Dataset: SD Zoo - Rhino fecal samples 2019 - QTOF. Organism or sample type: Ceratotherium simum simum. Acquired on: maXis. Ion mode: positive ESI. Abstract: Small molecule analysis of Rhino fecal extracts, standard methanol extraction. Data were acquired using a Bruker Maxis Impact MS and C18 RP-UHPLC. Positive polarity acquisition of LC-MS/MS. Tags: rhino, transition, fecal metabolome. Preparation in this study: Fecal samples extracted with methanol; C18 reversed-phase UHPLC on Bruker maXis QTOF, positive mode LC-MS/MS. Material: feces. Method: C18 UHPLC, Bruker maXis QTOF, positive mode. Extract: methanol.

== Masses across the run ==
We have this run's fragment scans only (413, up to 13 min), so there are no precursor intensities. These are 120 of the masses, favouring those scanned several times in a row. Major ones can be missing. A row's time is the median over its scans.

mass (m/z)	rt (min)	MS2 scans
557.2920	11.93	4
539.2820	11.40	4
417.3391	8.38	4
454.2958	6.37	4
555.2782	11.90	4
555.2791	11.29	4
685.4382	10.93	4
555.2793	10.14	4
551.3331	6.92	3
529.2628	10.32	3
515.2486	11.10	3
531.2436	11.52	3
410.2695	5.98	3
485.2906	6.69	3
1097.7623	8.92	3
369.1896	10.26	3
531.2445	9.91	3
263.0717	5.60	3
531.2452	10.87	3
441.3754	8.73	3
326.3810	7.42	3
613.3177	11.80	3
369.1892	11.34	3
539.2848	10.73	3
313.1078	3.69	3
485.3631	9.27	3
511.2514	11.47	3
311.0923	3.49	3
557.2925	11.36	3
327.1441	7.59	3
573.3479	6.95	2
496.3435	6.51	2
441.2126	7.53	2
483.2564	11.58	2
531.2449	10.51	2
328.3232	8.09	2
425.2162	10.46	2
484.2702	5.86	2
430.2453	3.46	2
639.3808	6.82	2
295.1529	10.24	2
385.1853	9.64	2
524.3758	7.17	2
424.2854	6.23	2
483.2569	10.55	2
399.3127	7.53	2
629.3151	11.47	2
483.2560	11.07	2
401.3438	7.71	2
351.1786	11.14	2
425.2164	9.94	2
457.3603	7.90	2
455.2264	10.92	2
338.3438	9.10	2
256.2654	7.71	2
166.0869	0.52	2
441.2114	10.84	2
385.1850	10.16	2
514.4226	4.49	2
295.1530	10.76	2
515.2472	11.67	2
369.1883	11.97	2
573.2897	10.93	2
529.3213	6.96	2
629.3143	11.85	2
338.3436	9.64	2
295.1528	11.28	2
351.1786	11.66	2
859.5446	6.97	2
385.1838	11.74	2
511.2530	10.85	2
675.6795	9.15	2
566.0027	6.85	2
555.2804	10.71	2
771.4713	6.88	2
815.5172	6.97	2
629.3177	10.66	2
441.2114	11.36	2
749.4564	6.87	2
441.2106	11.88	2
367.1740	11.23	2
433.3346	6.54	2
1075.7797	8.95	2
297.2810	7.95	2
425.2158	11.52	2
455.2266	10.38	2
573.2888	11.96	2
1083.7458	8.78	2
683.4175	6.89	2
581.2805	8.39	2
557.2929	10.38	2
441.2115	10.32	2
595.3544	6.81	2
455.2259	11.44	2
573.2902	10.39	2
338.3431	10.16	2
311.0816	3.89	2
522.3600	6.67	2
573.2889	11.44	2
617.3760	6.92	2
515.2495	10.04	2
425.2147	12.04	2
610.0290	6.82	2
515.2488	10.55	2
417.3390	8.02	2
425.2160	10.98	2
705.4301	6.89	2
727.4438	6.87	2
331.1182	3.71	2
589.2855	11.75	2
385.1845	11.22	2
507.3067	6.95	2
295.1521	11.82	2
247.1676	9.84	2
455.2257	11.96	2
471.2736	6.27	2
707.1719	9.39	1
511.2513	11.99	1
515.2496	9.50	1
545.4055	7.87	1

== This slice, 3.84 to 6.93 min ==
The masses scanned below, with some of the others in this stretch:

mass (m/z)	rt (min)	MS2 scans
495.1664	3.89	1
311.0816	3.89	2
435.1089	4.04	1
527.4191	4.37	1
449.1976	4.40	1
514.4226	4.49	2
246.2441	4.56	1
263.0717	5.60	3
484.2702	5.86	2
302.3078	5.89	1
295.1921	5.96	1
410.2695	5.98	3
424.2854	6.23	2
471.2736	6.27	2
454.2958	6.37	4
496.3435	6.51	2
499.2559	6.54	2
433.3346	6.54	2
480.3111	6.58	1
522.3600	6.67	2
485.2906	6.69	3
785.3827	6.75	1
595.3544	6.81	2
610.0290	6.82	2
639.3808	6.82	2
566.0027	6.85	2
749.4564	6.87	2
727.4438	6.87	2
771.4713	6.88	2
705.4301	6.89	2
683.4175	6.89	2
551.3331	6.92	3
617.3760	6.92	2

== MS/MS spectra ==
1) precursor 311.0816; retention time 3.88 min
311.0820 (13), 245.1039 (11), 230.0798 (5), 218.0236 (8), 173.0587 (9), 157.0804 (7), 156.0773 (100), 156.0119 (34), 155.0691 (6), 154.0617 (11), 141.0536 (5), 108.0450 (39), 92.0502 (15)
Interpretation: [M+H]+ of C12H14N4O4S, probably Sulfadimethoxine, COc1cc(NS(=O)(=O)c2ccc(N)cc2)nc(OC)n1.
Peak assignments: 92.0502 C6H6N+; 108.0450 C6H6NO+; 154.0617 C6H8N3O2+; 156.0119 C6H6NO2S+; 156.0773 C6H10N3O2+; 218.0236 C6H8N3O4S+; 245.1039 C12H13N4O2+; 311.0820 precursor
Possible structures for C12H14N4O4S [M+H]+ (probability): Sulfadimethoxine, COc1cc(NS(=O)(=O)c2ccc(N)cc2)nc(OC)n1 (0.79); sulphamoprine, COc1cc(OC)nc(NS(=O)(=O)c2ccc(N)cc2)n1 (0.09); Sulfadoxine, COc1ncnc(NS(=O)(=O)c2ccc(N)cc2)c1OC (0.05); not listed (0.07)

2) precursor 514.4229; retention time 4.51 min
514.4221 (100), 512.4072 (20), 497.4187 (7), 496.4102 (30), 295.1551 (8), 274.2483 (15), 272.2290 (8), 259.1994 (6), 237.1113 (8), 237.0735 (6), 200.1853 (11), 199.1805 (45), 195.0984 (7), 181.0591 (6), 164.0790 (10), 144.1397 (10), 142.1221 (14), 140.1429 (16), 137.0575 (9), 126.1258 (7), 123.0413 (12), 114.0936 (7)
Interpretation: Best ion formula, uncertain: C28H56N3O5+. A better scan would help confirm this.

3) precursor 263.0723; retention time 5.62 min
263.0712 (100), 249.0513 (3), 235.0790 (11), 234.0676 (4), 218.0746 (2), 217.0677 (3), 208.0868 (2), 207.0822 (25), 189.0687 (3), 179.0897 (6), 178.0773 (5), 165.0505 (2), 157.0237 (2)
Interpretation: Precursor loses CO to 235.0790, CH2O2 to 217.0677.

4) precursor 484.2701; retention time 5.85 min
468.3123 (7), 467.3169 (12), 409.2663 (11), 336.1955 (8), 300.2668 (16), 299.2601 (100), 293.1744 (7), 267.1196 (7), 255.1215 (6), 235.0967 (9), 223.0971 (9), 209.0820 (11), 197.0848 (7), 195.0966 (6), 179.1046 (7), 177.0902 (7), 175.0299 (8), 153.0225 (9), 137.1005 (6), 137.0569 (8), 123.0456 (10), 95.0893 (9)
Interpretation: Best ion formula, uncertain: C21H43NO9P+. A better scan would help confirm this.
Peak assignments: 223.0971 C12H15O4+; 235.0967 C13H15O4+; 299.2601 C18H35O3+; 336.1955 C15H31NO5P+

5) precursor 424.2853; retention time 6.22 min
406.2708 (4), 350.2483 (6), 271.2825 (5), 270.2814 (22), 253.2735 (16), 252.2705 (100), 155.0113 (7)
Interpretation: C20H43NO6P+; most likely C20H42NO6P as [M+H]+. No structure assigned.
Peak assignments: 155.0113 C3H8O5P+; 252.2705 C17H34N+; 270.2814 C17H36NO+; 350.2483 C17H37NO4P+

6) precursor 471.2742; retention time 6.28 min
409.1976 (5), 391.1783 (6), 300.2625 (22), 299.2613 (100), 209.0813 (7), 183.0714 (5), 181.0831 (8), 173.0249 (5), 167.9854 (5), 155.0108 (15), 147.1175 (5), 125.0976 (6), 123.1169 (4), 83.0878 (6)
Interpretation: Likely the lipid LPG 15:0 (C21H43O9P, [M+H]+). A better scan would help confirm this.
Peak assignments: 123.1169 C9H15+; 125.0976 C8H13O+; 147.1175 C11H15+; 155.0108 C3H8O5P+; 299.2613 C18H35O3+

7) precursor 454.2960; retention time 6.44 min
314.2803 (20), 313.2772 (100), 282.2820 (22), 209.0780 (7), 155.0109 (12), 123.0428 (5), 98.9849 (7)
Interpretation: Likely the lipid LPE 16:0 (C21H44NO7P, [M+H]+).
Peak assignments: 98.9849 H4O4P+; 155.0109 C3H8O5P+; 282.2820 C18H36NO+; 313.2772 C19H37O3+

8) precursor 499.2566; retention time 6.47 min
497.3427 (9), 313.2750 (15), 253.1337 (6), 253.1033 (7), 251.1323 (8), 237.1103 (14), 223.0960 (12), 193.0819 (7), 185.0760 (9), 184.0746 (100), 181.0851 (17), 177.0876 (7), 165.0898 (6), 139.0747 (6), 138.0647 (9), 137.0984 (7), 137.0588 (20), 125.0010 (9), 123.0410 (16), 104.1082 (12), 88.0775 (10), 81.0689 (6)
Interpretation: Small ions: 104.1082 C5H14NO+, 88.0775 C4H10NO+.

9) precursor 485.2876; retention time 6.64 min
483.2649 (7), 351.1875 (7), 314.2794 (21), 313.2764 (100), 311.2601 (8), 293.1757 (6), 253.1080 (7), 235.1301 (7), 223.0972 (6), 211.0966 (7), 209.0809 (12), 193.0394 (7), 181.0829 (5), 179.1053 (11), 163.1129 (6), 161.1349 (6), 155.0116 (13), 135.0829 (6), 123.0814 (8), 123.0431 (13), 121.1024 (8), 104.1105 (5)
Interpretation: Likely the lipid LPG 16:0 (C22H45O9P, [M+H]+).
Peak assignments: 121.1024 C9H13+; 123.0814 C8H11O+; 155.0116 C3H8O5P+; 163.1129 C11H15O+; 211.0966 C11H15O4+; 223.0972 C12H15O4+; 253.1080 C13H17O5+; 311.2601 C19H35O3+; 313.2764 C19H37O3+

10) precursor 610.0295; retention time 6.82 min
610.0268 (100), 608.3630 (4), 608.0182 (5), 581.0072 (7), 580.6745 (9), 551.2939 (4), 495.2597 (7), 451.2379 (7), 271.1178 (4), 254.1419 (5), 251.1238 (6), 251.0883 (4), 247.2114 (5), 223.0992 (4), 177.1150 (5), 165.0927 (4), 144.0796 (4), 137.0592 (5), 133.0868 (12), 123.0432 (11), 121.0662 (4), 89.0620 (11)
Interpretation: Unknown.

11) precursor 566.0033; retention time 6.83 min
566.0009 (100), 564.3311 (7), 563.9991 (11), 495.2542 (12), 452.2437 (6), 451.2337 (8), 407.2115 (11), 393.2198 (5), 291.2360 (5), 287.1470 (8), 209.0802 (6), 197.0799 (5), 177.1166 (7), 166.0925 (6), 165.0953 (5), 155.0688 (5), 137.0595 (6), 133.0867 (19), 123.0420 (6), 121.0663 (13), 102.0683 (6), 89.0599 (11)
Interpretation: Small ions: 89.0599 C4H9O2+.

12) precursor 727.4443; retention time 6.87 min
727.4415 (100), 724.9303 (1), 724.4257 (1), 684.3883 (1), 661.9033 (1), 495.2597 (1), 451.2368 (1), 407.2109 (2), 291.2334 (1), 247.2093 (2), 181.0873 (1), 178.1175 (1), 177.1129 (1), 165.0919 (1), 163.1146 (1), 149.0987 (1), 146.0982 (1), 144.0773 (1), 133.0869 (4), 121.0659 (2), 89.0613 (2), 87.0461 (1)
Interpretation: Small ions: 146.0982 C10H12N+, 89.0613 C4H9O2+.

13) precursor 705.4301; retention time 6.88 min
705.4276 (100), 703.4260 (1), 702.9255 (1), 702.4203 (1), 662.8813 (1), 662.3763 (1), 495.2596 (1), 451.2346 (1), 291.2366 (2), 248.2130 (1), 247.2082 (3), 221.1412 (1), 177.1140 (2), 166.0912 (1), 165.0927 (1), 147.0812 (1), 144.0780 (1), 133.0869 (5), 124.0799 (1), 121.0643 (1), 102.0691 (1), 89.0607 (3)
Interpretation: Best ion formula, uncertain: C32H65O16+. A better scan would help confirm this.
Peak assignments: 89.0607 C4H9O2+; 133.0869 C6H13O3+; 147.0812 C10H11O+; 165.0927 C10H13O2+; 177.1140 C8H17O4+; 221.1412 C10H21O5+; 247.2082 C17H27O+

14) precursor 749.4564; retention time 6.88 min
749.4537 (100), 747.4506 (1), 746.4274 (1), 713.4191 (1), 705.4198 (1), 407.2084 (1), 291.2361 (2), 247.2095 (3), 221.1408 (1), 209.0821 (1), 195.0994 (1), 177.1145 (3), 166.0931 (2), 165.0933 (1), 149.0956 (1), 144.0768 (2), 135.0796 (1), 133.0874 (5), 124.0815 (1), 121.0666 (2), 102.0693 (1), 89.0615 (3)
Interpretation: Best ion formula, uncertain: C34H69O17+. A better scan would help confirm this.
Peak assignments: 89.0615 C4H9O2+; 133.0874 C6H13O3+; 165.0933 C10H13O2+; 177.1145 C8H17O4+; 221.1408 C10H21O5+; 291.2361 C19H31O2+; 407.2084 C22H31O7+; 749.4537 precursor

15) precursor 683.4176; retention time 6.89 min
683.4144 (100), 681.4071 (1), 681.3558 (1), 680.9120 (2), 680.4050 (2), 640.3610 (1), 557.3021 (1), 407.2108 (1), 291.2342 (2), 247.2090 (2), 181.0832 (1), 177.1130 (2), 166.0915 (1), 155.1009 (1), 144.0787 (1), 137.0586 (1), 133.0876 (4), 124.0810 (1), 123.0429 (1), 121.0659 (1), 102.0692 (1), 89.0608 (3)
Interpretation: Small ions: 89.0608 C4H9O2+.

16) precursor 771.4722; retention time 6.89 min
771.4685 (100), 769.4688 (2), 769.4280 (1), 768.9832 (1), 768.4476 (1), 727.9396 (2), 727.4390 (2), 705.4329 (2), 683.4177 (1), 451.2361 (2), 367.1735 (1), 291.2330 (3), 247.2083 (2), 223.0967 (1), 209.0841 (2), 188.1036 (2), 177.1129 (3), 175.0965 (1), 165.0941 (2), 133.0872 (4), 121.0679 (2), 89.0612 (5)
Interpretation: Small ions: 89.0612 C4H9O2+.

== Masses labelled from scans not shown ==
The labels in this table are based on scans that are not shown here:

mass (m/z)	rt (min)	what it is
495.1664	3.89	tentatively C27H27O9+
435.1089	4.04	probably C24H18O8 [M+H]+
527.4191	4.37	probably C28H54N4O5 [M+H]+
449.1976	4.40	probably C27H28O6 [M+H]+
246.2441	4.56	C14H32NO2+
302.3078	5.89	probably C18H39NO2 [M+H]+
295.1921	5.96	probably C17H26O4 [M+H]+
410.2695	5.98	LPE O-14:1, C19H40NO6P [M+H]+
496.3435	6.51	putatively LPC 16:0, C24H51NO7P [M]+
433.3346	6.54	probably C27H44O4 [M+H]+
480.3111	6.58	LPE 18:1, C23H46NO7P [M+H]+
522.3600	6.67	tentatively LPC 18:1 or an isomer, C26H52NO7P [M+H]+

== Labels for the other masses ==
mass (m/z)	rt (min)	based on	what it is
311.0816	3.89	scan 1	likely Sulfadimethoxine, C12H14N4O4S [M+H]+, often an added standard
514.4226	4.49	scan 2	tentatively C28H56N3O5+
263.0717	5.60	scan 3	not assigned
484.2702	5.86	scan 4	tentatively C21H43NO9P+
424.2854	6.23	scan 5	probably C20H42NO6P [M+H]+
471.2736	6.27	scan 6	likely LPG 15:0, C21H43O9P [M+H]+
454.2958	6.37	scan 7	likely LPE 16:0, C21H44NO7P [M+H]+
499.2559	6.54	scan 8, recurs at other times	not assigned (perhaps background, or a peak's tail)
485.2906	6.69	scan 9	likely LPG 16:0, C22H45O9P [M+H]+, though it lies in a PEG-type series
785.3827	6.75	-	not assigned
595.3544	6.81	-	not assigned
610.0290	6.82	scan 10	not assigned
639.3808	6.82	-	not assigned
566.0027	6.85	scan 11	not assigned
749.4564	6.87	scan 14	tentatively C34H69O17+, in a PEG-type series, so probably a contaminant
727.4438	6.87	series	probably a PEG-type polymer or detergent, in a series with steps of C2H4O
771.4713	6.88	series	probably a PEG-type polymer or detergent, in a series with steps of C2H4O
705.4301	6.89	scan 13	tentatively C32H65O16+, in a PEG-type series, so probably a contaminant
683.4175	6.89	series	probably a PEG-type polymer or detergent, in a series with steps of C2H4O
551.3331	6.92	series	probably a PEG-type polymer or detergent, in a series with steps of C2H4O
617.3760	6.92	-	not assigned